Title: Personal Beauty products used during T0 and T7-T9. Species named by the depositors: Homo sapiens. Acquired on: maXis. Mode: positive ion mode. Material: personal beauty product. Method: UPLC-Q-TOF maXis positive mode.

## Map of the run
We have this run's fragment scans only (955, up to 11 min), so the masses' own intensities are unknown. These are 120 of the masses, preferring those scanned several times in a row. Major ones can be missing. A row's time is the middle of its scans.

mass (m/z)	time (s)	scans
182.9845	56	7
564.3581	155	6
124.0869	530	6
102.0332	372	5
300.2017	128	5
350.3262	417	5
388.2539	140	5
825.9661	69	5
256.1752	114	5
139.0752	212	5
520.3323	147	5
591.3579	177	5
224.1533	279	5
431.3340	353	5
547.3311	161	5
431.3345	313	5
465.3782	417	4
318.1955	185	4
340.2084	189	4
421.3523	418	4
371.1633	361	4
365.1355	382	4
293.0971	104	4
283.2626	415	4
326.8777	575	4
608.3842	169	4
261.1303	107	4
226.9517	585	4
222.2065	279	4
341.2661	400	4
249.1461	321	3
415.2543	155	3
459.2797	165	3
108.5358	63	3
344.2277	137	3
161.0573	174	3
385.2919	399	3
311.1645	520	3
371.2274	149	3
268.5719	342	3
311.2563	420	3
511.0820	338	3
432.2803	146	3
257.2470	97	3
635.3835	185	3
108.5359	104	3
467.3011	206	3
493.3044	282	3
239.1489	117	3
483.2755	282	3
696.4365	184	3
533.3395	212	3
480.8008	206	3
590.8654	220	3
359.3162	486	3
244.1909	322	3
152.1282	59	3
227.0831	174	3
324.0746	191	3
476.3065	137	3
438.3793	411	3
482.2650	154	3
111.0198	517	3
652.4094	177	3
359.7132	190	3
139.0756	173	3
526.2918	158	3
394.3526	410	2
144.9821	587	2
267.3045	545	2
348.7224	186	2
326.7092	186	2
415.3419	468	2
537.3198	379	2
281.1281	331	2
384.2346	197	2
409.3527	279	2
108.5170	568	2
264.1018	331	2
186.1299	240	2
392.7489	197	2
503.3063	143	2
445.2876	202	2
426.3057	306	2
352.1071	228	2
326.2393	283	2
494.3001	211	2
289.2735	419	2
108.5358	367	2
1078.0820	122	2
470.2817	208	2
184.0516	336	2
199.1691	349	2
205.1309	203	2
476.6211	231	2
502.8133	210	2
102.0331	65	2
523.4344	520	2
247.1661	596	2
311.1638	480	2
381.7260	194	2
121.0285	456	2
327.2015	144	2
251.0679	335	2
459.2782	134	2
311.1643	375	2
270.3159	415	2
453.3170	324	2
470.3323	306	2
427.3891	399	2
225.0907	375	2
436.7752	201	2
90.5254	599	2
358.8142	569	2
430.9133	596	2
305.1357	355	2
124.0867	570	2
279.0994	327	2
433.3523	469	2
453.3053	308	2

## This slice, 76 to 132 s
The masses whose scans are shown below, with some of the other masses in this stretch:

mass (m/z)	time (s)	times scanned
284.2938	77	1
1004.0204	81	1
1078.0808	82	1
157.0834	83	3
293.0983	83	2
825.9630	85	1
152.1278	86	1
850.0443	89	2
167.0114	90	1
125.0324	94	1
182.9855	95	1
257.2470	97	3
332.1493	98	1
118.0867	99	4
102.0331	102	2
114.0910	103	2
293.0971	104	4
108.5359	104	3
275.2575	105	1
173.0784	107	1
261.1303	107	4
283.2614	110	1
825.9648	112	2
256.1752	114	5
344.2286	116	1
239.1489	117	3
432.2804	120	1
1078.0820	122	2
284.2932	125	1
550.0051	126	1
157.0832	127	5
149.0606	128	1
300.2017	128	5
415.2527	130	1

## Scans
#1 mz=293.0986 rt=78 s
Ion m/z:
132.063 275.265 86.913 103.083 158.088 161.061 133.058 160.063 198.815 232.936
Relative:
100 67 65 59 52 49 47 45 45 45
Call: Best ion formula, uncertain: C10H17N2O8+.

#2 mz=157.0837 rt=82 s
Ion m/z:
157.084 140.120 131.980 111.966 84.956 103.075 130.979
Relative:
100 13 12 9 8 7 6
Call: Best ion formula, uncertain: C6H14NaO3+. This ion alone may not settle the call.

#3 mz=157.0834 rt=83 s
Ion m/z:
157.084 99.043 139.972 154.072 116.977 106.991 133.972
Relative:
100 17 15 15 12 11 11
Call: The ion is C6H14NaO3+. This ion alone may not settle the call.

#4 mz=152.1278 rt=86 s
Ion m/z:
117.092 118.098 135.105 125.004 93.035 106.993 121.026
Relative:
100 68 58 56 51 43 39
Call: The ion is C6H18NO3+. This scan alone may not settle the call.

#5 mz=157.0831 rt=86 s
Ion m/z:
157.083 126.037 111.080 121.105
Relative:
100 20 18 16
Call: The ion is C6H14NaO3+. This ion alone may not settle the call.

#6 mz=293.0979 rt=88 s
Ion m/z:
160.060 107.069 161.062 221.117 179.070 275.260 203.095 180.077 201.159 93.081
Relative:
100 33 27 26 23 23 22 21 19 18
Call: [M+H]+ of C10H16N2O8; best candidate, uncertain: EDTA, O=C(O)CN(CCN(CC(=O)O)CC(=O)O)CC(=O)O. Some main peaks are unassigned, so the spectrum may be mixed.

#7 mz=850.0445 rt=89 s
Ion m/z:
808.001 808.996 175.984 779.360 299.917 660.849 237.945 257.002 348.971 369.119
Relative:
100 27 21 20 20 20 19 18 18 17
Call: Neutral losses: C3H6 to 808.001.

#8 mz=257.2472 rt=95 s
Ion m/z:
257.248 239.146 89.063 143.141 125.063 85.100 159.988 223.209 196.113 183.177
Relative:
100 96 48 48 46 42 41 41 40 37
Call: The ion is C16H33O2+. This scan alone may not settle the call. Some main peaks are unassigned, so the spectrum may be mixed.

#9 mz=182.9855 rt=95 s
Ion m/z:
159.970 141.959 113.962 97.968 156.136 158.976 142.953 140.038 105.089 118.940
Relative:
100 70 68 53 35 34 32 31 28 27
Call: Likely inorganic or metal-containing ion. This scan alone may not settle the call. Estimated probability 0.78.

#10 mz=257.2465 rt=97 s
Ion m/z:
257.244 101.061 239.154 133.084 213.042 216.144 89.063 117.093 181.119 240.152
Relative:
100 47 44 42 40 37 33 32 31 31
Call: Fragments with one fitting formula: 101.061 C5H9O2+.

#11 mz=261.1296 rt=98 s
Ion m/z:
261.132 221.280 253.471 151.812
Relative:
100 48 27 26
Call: Best ion formula, uncertain: C10H22NaO6+. This ion alone may not settle the call. Some main peaks are unassigned, so the spectrum may be mixed.

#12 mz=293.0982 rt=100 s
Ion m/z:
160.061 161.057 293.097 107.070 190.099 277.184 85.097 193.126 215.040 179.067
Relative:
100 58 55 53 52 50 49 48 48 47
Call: [M+H]+ of C10H16N2O8; best candidate, uncertain: EDTA, O=C(O)CN(CCN(CC(=O)O)CC(=O)O)CC(=O)O. Some main peaks are unassigned, so the spectrum may be mixed.

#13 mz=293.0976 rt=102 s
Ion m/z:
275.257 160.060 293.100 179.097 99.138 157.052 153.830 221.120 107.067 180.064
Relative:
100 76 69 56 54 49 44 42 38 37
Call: Best ion formula, uncertain: C10H17N2O8+. Some main peaks are unassigned, so the spectrum may be mixed.

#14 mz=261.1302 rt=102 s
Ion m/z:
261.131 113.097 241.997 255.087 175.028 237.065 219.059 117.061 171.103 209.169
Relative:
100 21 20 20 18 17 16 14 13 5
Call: Best ion formula, uncertain: C10H22NaO6+. This ion alone may not settle the call.

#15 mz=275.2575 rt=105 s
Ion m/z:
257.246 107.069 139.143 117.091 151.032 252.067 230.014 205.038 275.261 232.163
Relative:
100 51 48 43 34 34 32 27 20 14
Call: Neutral losses: H2O to 257.246. Fragments with one fitting formula: 107.069 C4H11O3+.

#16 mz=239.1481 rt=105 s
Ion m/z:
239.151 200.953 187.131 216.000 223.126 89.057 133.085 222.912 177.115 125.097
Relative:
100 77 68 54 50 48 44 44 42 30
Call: Best ion formula, uncertain: C10H23O6+. This scan alone may not settle the call.

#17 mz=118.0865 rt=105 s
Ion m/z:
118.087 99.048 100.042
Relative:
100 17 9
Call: Best ion formula, uncertain: C5H12NO2+.

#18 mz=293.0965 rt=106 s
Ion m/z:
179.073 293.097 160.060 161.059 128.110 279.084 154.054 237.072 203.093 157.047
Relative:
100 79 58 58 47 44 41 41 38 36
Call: No confident match or formula.

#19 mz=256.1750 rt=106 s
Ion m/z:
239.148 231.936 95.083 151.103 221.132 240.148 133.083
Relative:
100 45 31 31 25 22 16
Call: The ion is C10H26NO6+. This scan alone may not settle the call. Some main peaks are unassigned, so the spectrum may be mixed.

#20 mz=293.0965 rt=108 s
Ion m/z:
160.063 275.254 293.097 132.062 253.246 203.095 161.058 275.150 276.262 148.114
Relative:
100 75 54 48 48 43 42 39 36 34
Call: No confident match or formula.

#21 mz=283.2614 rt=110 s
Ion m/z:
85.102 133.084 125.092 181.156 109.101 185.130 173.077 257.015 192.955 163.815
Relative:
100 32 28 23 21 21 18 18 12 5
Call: Fragments with one fitting formula: 109.101 C8H13+.

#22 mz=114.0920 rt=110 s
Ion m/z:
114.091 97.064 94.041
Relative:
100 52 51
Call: The ion is C6H12NO+. This scan alone may not settle the call. Estimated probability 0.98.
Peaks:
  97.064: C6H9O+
  114.091: C6H12NO+ precursor

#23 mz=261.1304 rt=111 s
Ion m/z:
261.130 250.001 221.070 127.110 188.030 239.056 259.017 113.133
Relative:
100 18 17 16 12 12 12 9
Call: The ion is C10H22NaO6+. This ion alone may not settle the call.

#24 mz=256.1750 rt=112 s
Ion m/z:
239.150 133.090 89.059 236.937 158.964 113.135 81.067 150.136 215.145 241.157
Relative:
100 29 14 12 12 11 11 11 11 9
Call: The ion is C10H26NO6+. This scan alone may not settle the call. Estimated probability 0.98.
Peaks:
  89.059: C4H9O2+
  239.150: C10H23O6+

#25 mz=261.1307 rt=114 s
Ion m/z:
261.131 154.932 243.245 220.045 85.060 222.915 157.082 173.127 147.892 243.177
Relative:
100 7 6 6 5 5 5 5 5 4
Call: Best ion formula, uncertain: C10H22NaO6+. This ion alone may not settle the call.

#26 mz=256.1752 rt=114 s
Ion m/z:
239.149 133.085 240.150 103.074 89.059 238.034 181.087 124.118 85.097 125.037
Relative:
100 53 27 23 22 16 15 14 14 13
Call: Likely pentaethylene glycol, OCCOCCOCCOCCOCCO (C10H22O6, [M+NH4]+). This scan alone may not settle the call. Estimated probability 0.82.
Peaks:
  89.059: C4H9O2+ from *CCOCCO
  103.074: C5H11O2+
  133.085: C6H13O3+ from *CCOCCOCCO
  239.149: C10H23O6+
Possible structures for C10H22O6 [M+NH4]+ (probability):
  pentaethylene glycol, OCCOCCOCCOCCOCCO, p=82%
  none of these, p=18%

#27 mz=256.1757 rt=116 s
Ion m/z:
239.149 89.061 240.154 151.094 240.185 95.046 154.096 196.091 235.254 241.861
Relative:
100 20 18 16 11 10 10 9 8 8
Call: Likely pentaethylene glycol, OCCOCCOCCOCCOCCO (C10H22O6, [M+NH4]+). This scan alone may not settle the call. Estimated probability 0.82.
Peaks:
  239.149: C10H23O6+
Possible structures for C10H22O6 [M+NH4]+ (probability):
  pentaethylene glycol, OCCOCCOCCOCCOCCO, p=82%
  none of these, p=18%

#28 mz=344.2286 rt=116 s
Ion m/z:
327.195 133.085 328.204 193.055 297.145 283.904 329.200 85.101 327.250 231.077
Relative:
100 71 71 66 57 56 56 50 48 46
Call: The ion is C14H34NO8+. This scan alone may not settle the call. Some main peaks are unassigned, so the spectrum may be mixed.

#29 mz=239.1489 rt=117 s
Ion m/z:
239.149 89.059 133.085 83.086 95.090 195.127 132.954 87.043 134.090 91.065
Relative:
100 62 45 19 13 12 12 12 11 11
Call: Appears at about the same time as scan 26, and the two masses fit one molecule, C10H22O6, as [M+NH4]+ there and [M+H]+ here. [M+H]+ of C10H22O6; best candidate, uncertain: pentaethylene glycol, OCCOCCOCCOCCOCCO. Estimated probability 0.57.
Peaks:
  83.086: C6H11+
  87.043: C4H7O2+
  89.059: C4H9O2+
  133.085: C6H13O3+
  239.149: C10H23O6+ precursor
Possible structures for C10H22O6 [M+H]+ (probability):
  pentaethylene glycol, OCCOCCOCCOCCOCCO, p=57%
  none of these, p=43%

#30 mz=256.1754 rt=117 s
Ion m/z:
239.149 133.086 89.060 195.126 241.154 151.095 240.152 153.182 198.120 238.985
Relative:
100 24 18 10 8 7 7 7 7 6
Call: Likely pentaethylene glycol, OCCOCCOCCOCCOCCO (C10H22O6, [M+NH4]+). This scan alone may not settle the call. Estimated probability 0.82.
Peaks:
  89.060: C4H9O2+ from *CCOCCO
  133.086: C6H13O3+ from *CCOCCOCCO
  239.149: C10H23O6+
Possible structures for C10H22O6 [M+NH4]+ (probability):
  pentaethylene glycol, OCCOCCOCCOCCOCCO, p=82%
  none of these, p=18%

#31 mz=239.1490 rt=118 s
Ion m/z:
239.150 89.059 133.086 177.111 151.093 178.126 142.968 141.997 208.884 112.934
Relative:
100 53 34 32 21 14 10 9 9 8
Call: Comes out with scan 26, and together they fit one molecule, C10H22O6, as [M+NH4]+ there and [M+H]+ here. That would make the ion C10H23O6+.

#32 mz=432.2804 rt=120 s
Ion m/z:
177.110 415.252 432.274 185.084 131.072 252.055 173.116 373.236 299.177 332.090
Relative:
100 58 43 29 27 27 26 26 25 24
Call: Best ion formula, uncertain: C18H42NO10+. This spectrum alone may not be enough to confirm it. Some main peaks are unassigned, so the spectrum may be mixed.

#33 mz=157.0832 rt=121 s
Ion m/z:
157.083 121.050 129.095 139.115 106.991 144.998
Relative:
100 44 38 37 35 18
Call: Best ion formula, uncertain: C6H14NaO3+. This ion alone may not settle the call.

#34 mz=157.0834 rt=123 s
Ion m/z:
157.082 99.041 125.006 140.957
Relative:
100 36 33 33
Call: The ion is C6H14NaO3+. This ion alone may not settle the call.

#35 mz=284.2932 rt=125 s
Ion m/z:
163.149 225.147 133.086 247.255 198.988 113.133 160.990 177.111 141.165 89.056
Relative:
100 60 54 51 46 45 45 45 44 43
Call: Best ion formula, uncertain: C18H38NO+. This scan alone may not settle the call. Some main peaks are unassigned, so the spectrum may be mixed.

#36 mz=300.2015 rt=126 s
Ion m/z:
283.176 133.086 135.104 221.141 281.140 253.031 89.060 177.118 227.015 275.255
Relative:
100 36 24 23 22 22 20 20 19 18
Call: Best ion formula, uncertain: C12H30NO7+. This ion alone may not settle the call.

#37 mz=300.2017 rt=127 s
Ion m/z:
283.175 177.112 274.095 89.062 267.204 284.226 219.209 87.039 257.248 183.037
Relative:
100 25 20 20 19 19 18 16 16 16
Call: The ion is C12H30NO7+. This scan alone may not settle the call. Some main peaks are unassigned, so the spectrum may be mixed.

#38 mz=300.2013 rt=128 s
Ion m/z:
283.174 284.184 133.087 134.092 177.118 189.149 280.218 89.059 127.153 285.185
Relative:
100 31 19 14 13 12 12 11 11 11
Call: Likely Hexaethylene glycol, OCCOCCOCCOCCOCCOCCO (C12H26O7, [M+NH4]+). This scan alone may not settle the call. Estimated probability 0.89.
Peaks:
  89.059: C4H9O2+ from *CCOCCO
  133.087: C6H13O3+ from *CCOCCOCCO
  189.149: C10H21O3+
  283.174: C12H27O7+
Possible structures for C12H26O7 [M+NH4]+ (probability):
  Hexaethylene glycol, OCCOCCOCCOCCOCCOCCO, p=89%
  none of these, p=11%

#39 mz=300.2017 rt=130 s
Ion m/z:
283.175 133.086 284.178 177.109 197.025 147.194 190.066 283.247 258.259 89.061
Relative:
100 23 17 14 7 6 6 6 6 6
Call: Likely Hexaethylene glycol, OCCOCCOCCOCCOCCOCCO (C12H26O7, [M+NH4]+). This scan alone may not settle the call. Estimated probability 0.89.
Peaks:
  89.061: C4H9O2+ from *CCOCCO
  133.086: C6H13O3+ from *CCOCCOCCO
  283.175: C12H27O7+
Possible structures for C12H26O7 [M+NH4]+ (probability):
  Hexaethylene glycol, OCCOCCOCCOCCOCCOCCO, p=89%
  none of these, p=11%

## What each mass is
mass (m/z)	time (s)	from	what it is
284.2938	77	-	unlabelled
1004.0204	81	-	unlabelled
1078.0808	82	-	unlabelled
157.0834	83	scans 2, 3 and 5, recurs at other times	tentatively C6H14NaO3+ (perhaps background, or a peak's tail)
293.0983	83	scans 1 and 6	tentatively EDTA, C10H16N2O8 [M+H]+ (the spectrum may be mixed), usually a lab contaminant
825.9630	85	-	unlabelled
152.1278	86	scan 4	probably C6H18NO3+
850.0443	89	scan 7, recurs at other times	unlabelled (perhaps background, or a peak's tail)
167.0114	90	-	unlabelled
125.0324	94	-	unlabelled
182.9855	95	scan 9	probably an inorganic or metal-containing ion
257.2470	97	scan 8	probably C16H33O2+ (the spectrum may be mixed)
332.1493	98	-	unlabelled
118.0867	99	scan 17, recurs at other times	tentatively C5H12NO2+ (perhaps background, or a peak's tail)
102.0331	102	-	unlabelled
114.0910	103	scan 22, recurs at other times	probably C6H12NO+ (perhaps background, or a peak's tail)
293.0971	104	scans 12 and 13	tentatively EDTA, C10H16N2O8 [M+H]+ (the spectrum may be mixed), usually a lab contaminant
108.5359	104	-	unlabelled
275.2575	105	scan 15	unlabelled
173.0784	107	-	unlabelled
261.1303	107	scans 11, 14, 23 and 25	tentatively C10H22NaO6+ (the spectrum may be mixed)
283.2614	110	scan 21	unlabelled
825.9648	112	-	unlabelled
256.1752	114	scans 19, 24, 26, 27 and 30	likely pentaethylene glycol, C10H22O6 [M+NH4]+, usually a lab contaminant
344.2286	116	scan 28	probably C14H34NO8+ (the spectrum may be mixed), in a PEG-type series, so probably a contaminant
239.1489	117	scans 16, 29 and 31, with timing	probably [M+H]+ of the molecule that gives 256.1752 (likely pentaethylene glycol), usually a lab contaminant
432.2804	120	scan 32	tentatively C18H42NO10+ (the spectrum may be mixed), in a PEG-type series, so probably a contaminant
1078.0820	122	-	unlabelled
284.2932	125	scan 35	tentatively C18H38NO+ (the spectrum may be mixed)
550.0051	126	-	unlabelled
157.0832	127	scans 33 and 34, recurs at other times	tentatively C6H14NaO3+ (perhaps background, or a peak's tail)
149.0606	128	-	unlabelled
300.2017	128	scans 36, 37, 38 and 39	likely Hexaethylene glycol, C12H26O7 [M+NH4]+, usually a lab contaminant
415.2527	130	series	likely an ethoxylated polymer, one of a series 44.026 Da apart in neutral mass

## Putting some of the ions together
- At 114 s, 2 masses probably come from one molecule, likely pentaethylene glycol (C10H22O6), usually a lab contaminant: 256.1752 [M+NH4]+ and 239.1489 [M+H]+.